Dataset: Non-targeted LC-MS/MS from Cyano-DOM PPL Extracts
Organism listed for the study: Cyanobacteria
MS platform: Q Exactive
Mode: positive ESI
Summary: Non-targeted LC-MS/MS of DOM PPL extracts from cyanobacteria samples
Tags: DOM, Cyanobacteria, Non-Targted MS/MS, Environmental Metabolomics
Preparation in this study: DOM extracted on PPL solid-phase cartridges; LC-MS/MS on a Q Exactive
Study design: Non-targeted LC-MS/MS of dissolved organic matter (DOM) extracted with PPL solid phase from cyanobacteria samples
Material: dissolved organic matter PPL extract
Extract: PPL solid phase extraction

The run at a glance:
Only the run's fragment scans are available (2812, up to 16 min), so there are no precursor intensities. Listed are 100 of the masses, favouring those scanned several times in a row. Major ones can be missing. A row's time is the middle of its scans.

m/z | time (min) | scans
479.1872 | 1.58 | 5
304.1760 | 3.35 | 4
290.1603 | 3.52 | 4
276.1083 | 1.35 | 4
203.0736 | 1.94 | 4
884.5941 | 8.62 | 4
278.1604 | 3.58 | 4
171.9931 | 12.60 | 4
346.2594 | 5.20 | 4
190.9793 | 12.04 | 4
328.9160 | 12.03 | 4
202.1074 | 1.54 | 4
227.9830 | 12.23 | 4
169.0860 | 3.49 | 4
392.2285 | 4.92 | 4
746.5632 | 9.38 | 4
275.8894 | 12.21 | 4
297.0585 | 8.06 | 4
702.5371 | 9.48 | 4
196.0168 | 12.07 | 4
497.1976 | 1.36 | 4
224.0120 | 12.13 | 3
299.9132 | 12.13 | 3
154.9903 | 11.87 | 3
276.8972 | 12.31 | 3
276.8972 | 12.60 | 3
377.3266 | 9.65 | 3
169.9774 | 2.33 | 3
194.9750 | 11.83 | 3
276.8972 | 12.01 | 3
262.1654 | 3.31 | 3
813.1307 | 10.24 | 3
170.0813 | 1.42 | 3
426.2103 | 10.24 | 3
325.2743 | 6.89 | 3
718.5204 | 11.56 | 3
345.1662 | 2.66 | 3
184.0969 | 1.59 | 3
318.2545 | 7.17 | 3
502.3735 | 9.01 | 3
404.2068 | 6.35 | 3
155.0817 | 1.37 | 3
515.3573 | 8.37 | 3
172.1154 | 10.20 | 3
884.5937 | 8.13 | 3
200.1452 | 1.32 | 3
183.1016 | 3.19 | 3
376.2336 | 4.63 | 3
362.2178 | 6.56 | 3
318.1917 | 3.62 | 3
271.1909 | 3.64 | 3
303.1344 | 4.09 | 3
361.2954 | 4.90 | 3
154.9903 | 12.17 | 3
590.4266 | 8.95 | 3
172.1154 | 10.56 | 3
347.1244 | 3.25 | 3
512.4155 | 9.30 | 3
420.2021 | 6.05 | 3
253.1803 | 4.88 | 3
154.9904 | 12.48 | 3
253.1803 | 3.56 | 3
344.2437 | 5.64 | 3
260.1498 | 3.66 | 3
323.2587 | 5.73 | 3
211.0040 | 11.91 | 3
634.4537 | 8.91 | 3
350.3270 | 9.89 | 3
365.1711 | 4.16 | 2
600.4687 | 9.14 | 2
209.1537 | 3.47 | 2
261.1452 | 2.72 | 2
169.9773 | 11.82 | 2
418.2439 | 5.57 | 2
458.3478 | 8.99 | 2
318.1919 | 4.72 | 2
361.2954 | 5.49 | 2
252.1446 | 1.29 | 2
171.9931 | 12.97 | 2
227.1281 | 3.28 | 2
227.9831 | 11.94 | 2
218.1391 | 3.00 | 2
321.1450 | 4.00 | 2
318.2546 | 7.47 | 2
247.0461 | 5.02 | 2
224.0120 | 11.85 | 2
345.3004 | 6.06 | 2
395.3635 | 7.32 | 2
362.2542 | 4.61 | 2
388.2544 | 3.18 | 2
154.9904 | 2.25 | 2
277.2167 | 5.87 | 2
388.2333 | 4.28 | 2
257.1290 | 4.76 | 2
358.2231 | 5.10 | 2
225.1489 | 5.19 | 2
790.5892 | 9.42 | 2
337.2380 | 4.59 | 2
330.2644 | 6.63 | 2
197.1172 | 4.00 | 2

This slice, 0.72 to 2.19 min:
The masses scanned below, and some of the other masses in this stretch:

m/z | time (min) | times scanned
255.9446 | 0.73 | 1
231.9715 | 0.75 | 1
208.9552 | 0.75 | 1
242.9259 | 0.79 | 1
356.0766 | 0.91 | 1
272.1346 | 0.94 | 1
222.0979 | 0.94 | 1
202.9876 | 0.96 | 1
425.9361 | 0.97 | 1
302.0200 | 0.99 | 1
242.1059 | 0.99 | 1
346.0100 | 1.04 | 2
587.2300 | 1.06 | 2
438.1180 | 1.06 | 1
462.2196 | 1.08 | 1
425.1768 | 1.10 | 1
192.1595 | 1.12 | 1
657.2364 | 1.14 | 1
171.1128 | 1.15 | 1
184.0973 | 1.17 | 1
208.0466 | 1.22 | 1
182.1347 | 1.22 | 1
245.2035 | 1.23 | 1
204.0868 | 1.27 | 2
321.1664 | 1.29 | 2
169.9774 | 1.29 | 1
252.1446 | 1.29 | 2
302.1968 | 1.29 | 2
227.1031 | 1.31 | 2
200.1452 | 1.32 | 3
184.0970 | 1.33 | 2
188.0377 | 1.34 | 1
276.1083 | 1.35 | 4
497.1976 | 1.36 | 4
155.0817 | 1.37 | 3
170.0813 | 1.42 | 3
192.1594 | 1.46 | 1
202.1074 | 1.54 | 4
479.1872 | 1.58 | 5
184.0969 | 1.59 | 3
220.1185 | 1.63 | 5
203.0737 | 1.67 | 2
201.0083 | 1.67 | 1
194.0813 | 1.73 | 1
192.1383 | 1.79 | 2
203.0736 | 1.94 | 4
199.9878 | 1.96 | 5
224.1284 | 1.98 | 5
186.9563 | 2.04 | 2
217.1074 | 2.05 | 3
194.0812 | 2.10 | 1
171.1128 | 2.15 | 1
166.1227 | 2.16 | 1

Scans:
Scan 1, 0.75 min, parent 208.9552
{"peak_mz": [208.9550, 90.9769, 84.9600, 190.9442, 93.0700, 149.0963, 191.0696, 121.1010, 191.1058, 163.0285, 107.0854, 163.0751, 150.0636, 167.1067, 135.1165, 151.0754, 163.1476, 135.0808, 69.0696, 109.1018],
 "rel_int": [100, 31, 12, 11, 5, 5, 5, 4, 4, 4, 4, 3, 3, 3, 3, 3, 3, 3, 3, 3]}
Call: Likely inorganic or metal-containing ion. This scan alone may not settle the call. Estimated probability 0.78.

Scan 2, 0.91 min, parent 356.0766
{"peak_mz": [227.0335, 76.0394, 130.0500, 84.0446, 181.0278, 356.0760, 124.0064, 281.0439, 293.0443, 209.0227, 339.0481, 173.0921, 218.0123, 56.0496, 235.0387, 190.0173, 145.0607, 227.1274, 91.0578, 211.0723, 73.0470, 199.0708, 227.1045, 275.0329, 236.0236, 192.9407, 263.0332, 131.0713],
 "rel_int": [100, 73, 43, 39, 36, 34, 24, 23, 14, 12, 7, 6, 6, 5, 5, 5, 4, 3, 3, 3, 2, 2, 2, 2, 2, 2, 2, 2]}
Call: [M+H]+ of C10H17N3O9S; probably Glutathionesulfonic acid, NC(CCC(=O)NC(CS(=O)(=O)O)C(=O)NCC(=O)O)C(=O)O or a near isomer. Estimated probability 0.73.
Peak formulas, by exact mass:
  56.0496 C3H6N+
  76.0394 C2H6NO2+
  84.0446 C4H6NO+
  124.0064 C2H6NO3S+
  130.0500 C5H8NO3+
  173.0921 C7H13N2O3+
  181.0278 C4H9N2O4S+
  190.0173 C6H8NO4S+
  209.0227 C5H9N2O5S+
  218.0123 C7H8NO5S+
  227.0335 C5H11N2O6S+
  235.0387 C7H11N2O5S+
  281.0439 C8H13N2O7S+
  293.0443 C9H13N2O7S+
  339.0481 C10H15N2O9S+
  356.0760 C10H18N3O9S+ (precursor)

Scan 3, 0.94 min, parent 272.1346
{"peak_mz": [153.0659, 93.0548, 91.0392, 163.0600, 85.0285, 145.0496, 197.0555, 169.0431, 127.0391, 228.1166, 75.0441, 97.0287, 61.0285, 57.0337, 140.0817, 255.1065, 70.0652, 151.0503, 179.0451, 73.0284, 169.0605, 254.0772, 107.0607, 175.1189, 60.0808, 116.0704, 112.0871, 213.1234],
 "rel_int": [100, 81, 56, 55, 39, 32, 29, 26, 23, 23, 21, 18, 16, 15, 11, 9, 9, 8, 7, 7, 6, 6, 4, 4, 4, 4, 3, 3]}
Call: Ion C9H22NO8+, likely [M+NH4]+ of C9H18O8; structure open. Estimated probability 1.00.
Structure candidates for C9H18O8 [M+NH4]+, most likely first:
  2-(alpha-galactosyl)glycerol, OCC(CO)OC1OC(CO)C(O)C(O)C1O: 18%
  OCC(O)COC1OC(CO)C(O)C(O)C1O: 8%
  not listed: 74%
Peak formulas, by exact mass:
  57.0337 C3H5O+
  61.0285 C2H5O2+
  73.0284 C3H5O2+
  75.0441 C3H7O2+
  85.0285 C4H5O2+
  91.0392 C3H7O3+
  93.0548 C3H9O3+
  97.0287 C5H5O2+
  127.0391 C6H7O3+
  145.0496 C6H9O4+
  163.0600 C6H11O5+
  255.1065 C9H19O8+

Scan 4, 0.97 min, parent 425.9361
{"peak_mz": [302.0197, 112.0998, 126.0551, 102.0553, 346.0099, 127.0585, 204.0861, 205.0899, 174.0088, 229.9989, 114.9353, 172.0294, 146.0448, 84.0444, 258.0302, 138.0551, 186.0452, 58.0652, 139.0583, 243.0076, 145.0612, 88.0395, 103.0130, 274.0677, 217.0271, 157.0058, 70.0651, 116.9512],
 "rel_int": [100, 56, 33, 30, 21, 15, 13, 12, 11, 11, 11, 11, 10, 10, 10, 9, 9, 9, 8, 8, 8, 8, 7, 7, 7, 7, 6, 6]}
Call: Probably not a sample metabolite as such: iron adduct ion, FeC14H10O10S+. Estimated probability 0.59.

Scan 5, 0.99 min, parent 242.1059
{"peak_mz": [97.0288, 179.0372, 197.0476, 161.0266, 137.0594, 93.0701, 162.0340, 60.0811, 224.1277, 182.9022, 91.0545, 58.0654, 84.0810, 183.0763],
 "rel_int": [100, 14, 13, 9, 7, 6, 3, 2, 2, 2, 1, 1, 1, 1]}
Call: Losses from the precursor: C2H7N to 197.0476. Tentative formulas, best first: C8H20NO5S+, score 0.83. If right, neutral C8H19NO5S, [M+H]+. Assuming C8H20NO5S+: assigned ions: 197.0476 C6H13O5S+, 179.0372 C6H11O4S+, 161.0266 C6H9O3S+, 137.0594 C8H9O2+, 97.0288 C5H5O2+, 93.0701 C7H9+. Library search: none.

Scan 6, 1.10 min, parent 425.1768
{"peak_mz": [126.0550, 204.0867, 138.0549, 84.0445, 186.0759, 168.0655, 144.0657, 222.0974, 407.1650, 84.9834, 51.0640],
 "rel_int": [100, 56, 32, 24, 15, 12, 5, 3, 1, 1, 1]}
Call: [M+H]+ of C16H28N2O11; a weak lead is NAGOS-2, CC(=O)NC1C(O)OC(CO)C(OC2OC(CO)C(O)C(O)C2NC(C)=O)C1O or something close to it. Estimated probability 0.53. Class: Organooxygen compounds.
Structure candidates for C16H28N2O11 [M+H]+, most likely first:
  NAGOS-2, CC(=O)NC1C(O)OC(CO)C(OC2OC(CO)C(O)C(O)C2NC(C)=O)C1O: 35%
  GlcpNAc-(1->3)-GalpNAc, CC(=O)NC1C(OC2C(O)C(CO)OC(O)C2NC(C)=O)OC(CO)C(O)C1O: 20%
  CC(=O)NC1C(O)OC(COC2OC(CO)C(O)C(O)C2NC(C)=O)C(O)C1O: 5%
  alpha-GalpNAc-(1->3)-GalfNAc, CC(=O)NC1C(OC2C(NC(C)=O)C(O)OC2C(O)CO)OC(CO)C(O)C1O: 4%
  not listed: 36%
Peak formulas, by exact mass:
  84.0445 C4H6NO+
  126.0550 C6H8NO2+
  138.0549 C7H8NO2+
  144.0657 C6H10NO3+
  168.0655 C8H10NO3+
  186.0759 C8H12NO4+
  204.0867 C8H14NO5+

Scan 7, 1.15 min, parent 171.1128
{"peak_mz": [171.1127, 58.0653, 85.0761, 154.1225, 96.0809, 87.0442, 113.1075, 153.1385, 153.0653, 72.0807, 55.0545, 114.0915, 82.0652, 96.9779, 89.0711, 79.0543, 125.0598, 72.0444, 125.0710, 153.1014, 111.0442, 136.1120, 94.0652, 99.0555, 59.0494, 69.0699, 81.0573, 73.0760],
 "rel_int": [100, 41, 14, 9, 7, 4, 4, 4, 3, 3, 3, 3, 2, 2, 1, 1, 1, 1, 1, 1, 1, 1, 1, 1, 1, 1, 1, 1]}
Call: Ion C8H15N2O2+, likely [M+H]+ of C8H14N2O2; structure open. Estimated probability 0.79.
Peak formulas, by exact mass:
  55.0545 C4H7+
  58.0653 C3H8N+
  72.0807 C4H10N+
  82.0652 C5H8N+
  85.0761 C4H9N2+
  87.0442 C4H7O2+
  96.0809 C6H10N+
  113.1075 C6H13N2+
  114.0915 C6H12NO+
  171.1127 C8H15N2O2+ (precursor)

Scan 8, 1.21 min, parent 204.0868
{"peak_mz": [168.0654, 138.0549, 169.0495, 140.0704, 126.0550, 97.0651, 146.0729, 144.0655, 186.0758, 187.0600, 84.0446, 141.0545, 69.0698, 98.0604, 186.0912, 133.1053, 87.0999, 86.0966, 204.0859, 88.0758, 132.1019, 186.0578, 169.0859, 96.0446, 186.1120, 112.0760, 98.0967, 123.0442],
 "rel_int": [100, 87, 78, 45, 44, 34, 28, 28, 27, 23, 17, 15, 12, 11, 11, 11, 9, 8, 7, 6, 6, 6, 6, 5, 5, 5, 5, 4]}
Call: Ion C8H14NO5+, likely [M+H]+ of C8H13NO5; structure open. Estimated probability 0.86.
Peak formulas, by exact mass:
  69.0698 C5H9+
  84.0446 C4H6NO+
  86.0966 C5H12N+
  88.0758 C4H10NO+
  96.0446 C5H6NO+
  97.0651 C6H9O+
  98.0604 C5H8NO+
  98.0967 C6H12N+
  112.0760 C6H10NO+
  123.0442 C7H7O2+
  126.0550 C6H8NO2+
  132.1019 C6H14NO2+
  138.0549 C7H8NO2+
  140.0704 C7H10NO2+
  141.0545 C7H9O3+
  144.0655 C6H10NO3+
  168.0654 C8H10NO3+
  169.0495 C8H9O4+
  186.0758 C8H12NO4+
  187.0600 C8H11O5+
  204.0859 C8H14NO5+ (precursor)

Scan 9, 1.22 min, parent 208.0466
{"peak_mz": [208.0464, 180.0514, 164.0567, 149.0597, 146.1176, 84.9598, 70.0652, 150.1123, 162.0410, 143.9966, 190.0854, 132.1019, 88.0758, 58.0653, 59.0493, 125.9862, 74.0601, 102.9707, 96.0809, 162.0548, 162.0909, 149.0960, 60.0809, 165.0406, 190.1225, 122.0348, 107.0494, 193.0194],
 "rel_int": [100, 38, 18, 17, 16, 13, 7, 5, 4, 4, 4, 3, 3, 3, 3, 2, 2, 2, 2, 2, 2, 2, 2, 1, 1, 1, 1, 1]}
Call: Ion C7H6N5O3+, likely [M+H]+ of C7H5N5O3; structure open.

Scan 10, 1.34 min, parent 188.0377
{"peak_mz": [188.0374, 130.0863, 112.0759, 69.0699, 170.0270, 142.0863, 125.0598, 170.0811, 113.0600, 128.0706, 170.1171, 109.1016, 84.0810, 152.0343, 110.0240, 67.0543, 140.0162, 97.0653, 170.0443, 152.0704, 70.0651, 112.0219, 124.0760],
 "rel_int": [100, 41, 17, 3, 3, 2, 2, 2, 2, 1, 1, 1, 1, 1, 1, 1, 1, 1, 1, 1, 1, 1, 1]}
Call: Ion formula probably C7H10NO3S+. The call may need more than this one scan.

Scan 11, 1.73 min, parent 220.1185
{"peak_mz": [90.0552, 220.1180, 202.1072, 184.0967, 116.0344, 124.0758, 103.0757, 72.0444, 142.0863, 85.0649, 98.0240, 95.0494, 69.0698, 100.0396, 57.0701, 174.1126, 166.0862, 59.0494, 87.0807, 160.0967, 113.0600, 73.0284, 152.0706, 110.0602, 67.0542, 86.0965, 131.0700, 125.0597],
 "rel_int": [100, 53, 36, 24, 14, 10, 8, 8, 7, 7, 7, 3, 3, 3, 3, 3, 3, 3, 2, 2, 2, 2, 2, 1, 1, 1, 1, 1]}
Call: Level 2: pantothenic acid | C9H17NO5 | [M+H]+ | CC(C)(CO)C(O)C(=O)NCCC(=O)O. (Organic oxygen compounds / Organooxygen compounds).
Peak formulas, by exact mass:
  57.0701 C4H9+
  59.0494 C3H7O+
  67.0542 C5H7+
  69.0698 C5H9+
  72.0444 C3H6NO+
  73.0284 C3H5O2+
  85.0649 C5H9O+
  86.0965 C5H12N+
  87.0807 C5H11O+
  90.0552 C3H8NO2+
  95.0494 C6H7O+
  98.0240 C4H4NO2+
  100.0396 C4H6NO2+
  103.0757 C5H11O2+ (*C(O)C(C)(C)CO)
  113.0600 C6H9O2+
  116.0344 C4H6NO3+ (*C(=O)NCCC(=O)O)
  124.0758 C7H10NO+
  131.0700 C6H11O3+ (*C(=O)C(O)C(C)(C)CO)
  142.0863 C7H12NO2+
  160.0967 C7H14NO3+ (*CNC(=O)C(O)C(C)(C)CO)
  166.0862 C9H12NO2+
  174.1126 C8H16NO3+
  184.0967 C9H14NO3+
  202.1072 C9H16NO4+
  220.1180 C9H18NO5+ (precursor)

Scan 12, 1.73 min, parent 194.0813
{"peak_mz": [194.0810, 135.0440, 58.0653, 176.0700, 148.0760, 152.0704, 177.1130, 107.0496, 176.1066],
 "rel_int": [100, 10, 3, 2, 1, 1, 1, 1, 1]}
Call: Composition C10H12NO3+; not identified further. Estimated probability 0.99.
Structure candidates for C10H11NO3 [M+H]+, most likely first:
  Phenylacetylglycine, O=C(O)CNC(=O)Cc1ccccc1: 21%
  not listed: 79%
Peak formulas, by exact mass:
  58.0653 C3H8N+
  107.0496 C7H7O+
  135.0440 C8H7O2+
  148.0760 C9H10NO+
  152.0704 C8H10NO2+
  176.0700 C10H10NO2+
  194.0810 C10H12NO3+ (precursor)

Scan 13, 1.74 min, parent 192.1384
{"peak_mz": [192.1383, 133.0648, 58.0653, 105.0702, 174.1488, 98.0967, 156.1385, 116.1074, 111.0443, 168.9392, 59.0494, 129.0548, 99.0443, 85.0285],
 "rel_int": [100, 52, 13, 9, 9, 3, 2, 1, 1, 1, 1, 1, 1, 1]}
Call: Ion C12H18NO+, likely [M+H]+ of C12H17NO; structure open. Estimated probability 0.78.
Structure candidates, most likely first:
  (4-acetylphenyl)methyl-trimethylazanium, CC(=O)c1ccc(C[N+](C)(C)C)cc1 as [M]+: 18%
  6-MAPDB, CNC(C)Cc1ccc2c(c1)OCC2 as [M+H]+: 3%
  not listed: 79%
Peak formulas, by exact mass:
  58.0653 C3H8N+
  98.0967 C6H12N+
  105.0702 C8H9+
  133.0648 C9H9O+
  192.1383 C12H18NO+ (precursor)

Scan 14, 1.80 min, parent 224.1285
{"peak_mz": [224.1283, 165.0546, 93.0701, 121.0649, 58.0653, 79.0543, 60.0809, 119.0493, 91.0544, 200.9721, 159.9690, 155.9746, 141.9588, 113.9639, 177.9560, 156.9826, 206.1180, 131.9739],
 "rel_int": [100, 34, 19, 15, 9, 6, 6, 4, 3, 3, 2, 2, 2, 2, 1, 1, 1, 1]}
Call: Composition C12H18NO3+; not identified further. Estimated probability 1.00.
Peak formulas, by exact mass:
  58.0653 C3H8N+
  60.0809 C3H10N+
  79.0543 C6H7+
  91.0544 C7H7+
  93.0701 C7H9+
  119.0493 C8H7O+
  121.0649 C8H9O+
  165.0546 C9H9O3+
  224.1283 C12H18NO3+ (precursor)

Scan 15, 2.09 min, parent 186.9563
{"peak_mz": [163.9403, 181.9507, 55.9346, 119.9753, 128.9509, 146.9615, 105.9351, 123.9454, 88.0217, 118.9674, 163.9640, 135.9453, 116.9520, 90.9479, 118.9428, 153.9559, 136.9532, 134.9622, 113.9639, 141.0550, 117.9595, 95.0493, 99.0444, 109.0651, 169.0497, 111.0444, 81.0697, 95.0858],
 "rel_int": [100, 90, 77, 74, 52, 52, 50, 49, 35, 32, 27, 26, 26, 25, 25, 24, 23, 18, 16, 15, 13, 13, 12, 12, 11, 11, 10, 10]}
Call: Likely inorganic or metal-containing ion. Estimated probability 0.80.

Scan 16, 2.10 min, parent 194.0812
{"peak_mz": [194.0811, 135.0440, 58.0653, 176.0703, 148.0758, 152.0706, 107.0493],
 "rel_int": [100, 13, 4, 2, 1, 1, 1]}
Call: Composition C10H12NO3+; not identified further. Estimated probability 0.99.
Structure candidates for C10H11NO3 [M+H]+, most likely first:
  Phenylacetylglycine, O=C(O)CNC(=O)Cc1ccccc1: 22%
  not listed: 78%
Peak formulas, by exact mass:
  58.0653 C3H8N+
  107.0493 C7H7O+
  135.0440 C8H7O2+
  148.0758 C9H10NO+
  152.0706 C8H10NO2+
  176.0703 C10H10NO2+
  194.0811 C10H12NO3+ (precursor)

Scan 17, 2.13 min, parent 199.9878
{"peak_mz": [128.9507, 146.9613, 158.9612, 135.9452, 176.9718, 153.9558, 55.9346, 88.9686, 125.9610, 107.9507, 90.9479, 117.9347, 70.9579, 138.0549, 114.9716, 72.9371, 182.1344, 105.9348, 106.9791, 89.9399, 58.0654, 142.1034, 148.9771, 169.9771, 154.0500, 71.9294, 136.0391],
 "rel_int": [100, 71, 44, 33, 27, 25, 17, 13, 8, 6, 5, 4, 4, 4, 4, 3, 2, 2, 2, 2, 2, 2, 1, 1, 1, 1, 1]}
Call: Likely inorganic or metal-containing ion. Estimated probability 0.80.

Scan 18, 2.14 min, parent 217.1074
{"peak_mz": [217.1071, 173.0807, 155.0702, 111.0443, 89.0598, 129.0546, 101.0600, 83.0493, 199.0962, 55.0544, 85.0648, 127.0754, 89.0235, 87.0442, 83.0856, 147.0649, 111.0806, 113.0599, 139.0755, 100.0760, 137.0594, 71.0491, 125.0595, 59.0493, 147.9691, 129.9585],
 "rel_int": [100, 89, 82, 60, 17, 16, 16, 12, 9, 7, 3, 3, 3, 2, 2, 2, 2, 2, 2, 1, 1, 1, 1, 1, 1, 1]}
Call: [M+H]+ of C10H16O5; a weak lead is Lactone G (AA-DEG), O=C1CCCCC(=O)OCCOCCO1 or something close to it. Estimated probability 0.62.
Structure candidates for C10H16O5 [M+H]+, most likely first:
  Lactone G (AA-DEG), O=C1CCCCC(=O)OCCOCCO1: 31%
  not listed: 69%
Peak formulas, by exact mass:
  55.0544 C4H7+
  83.0493 C5H7O+
  89.0598 C4H9O2+
  101.0600 C5H9O2+
  111.0443 C6H7O2+
  129.0546 C6H9O3+
  155.0702 C8H11O3+
  173.0807 C8H13O4+
  199.0962 C10H15O4+
  217.1071 C10H17O5+ (precursor)

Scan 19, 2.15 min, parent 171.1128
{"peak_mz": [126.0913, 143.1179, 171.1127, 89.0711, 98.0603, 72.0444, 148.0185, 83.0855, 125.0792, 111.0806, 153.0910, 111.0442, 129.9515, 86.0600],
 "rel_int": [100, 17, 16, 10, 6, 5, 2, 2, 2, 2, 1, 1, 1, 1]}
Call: Composition C8H15N2O2+; not identified further. Estimated probability 1.00.
Structure candidates for C8H14N2O2 [M+H]+, most likely first:
  Levetiracetam, CCC(C(N)=O)N1CCCC1=O: 10%
  N-(3-formamidopropyl)but-2-enamide, CC=CC(=O)NCCCNC=O: 3%
  not listed: 87%
Peak formulas, by exact mass:
  72.0444 C3H6NO+
  89.0711 C3H9N2O+
  98.0603 C5H8NO+
  126.0913 C7H12NO+
  143.1179 C7H15N2O+
  171.1127 C8H15N2O2+ (precursor)

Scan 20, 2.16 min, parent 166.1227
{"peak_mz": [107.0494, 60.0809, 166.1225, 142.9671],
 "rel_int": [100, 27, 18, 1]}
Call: Composition C10H16NO+; not identified further. Estimated probability 1.00.
Peak formulas, by exact mass:
  60.0809 C3H10N+
  107.0494 C7H7O+
  166.1225 C10H16NO+ (precursor)

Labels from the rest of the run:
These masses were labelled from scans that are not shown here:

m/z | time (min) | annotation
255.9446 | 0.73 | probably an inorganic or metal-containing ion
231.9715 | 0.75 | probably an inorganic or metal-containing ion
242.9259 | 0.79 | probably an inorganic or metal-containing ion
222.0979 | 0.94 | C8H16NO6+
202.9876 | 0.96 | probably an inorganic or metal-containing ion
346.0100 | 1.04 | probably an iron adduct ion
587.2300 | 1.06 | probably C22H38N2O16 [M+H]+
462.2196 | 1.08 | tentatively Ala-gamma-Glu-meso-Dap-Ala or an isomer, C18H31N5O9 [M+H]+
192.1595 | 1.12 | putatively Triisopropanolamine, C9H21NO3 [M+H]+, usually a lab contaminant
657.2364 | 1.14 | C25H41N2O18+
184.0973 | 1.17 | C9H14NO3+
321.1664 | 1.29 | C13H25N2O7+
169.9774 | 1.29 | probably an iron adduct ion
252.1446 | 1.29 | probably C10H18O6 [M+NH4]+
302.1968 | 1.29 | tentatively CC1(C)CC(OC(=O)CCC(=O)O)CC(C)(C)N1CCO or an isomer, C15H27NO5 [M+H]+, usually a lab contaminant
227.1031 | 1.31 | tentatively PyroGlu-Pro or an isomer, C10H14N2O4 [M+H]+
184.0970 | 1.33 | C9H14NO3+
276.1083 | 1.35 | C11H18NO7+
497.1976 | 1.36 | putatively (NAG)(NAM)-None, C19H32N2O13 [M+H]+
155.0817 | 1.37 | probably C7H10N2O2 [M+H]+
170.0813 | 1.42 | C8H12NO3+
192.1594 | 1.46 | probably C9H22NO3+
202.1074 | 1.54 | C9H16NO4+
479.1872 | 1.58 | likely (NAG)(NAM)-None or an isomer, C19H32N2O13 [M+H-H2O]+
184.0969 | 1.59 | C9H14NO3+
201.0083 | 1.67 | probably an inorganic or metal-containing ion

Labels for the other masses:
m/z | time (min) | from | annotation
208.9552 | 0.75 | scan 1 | probably an inorganic or metal-containing ion
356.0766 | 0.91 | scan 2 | likely Glutathionesulfonic acid or an isomer, C10H17N3O9S [M+H]+
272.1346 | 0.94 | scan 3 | probably C9H18O8 [M+NH4]+
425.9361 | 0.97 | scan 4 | probably an iron adduct ion
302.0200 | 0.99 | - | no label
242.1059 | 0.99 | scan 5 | no label
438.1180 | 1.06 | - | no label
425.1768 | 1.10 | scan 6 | tentatively NAGOS-2 or an isomer, C16H28N2O11 [M+H]+
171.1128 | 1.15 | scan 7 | probably C8H14N2O2 [M+H]+
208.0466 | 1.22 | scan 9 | probably C7H5N5O3 [M+H]+
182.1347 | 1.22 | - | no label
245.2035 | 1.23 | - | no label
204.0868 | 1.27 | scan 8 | probably C8H13NO5 [M+H]+
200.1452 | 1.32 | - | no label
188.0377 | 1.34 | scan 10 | tentatively C7H10NO3S+
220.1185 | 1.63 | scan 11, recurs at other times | putatively pantothenic acid, C9H17NO5 [M+H]+ (perhaps background, or a peak's tail)
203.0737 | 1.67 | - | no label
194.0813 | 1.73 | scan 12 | C10H12NO3+
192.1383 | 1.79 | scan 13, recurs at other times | probably C12H17NO [M+H]+ (perhaps background, or a peak's tail)
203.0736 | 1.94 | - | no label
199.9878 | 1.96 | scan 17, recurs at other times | probably an inorganic or metal-containing ion (perhaps background, or a peak's tail)
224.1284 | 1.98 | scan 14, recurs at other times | C12H18NO3+ (perhaps background, or a peak's tail)
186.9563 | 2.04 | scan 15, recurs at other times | probably an inorganic or metal-containing ion (perhaps background, or a peak's tail)
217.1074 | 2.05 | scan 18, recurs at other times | tentatively Lactone G (AA-DEG) or an isomer, C10H16O5 [M+H]+, usually a lab contaminant (perhaps background, or a peak's tail)
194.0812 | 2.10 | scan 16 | C10H12NO3+
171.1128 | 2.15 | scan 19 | C8H15N2O2+
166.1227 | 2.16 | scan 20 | C10H16NO+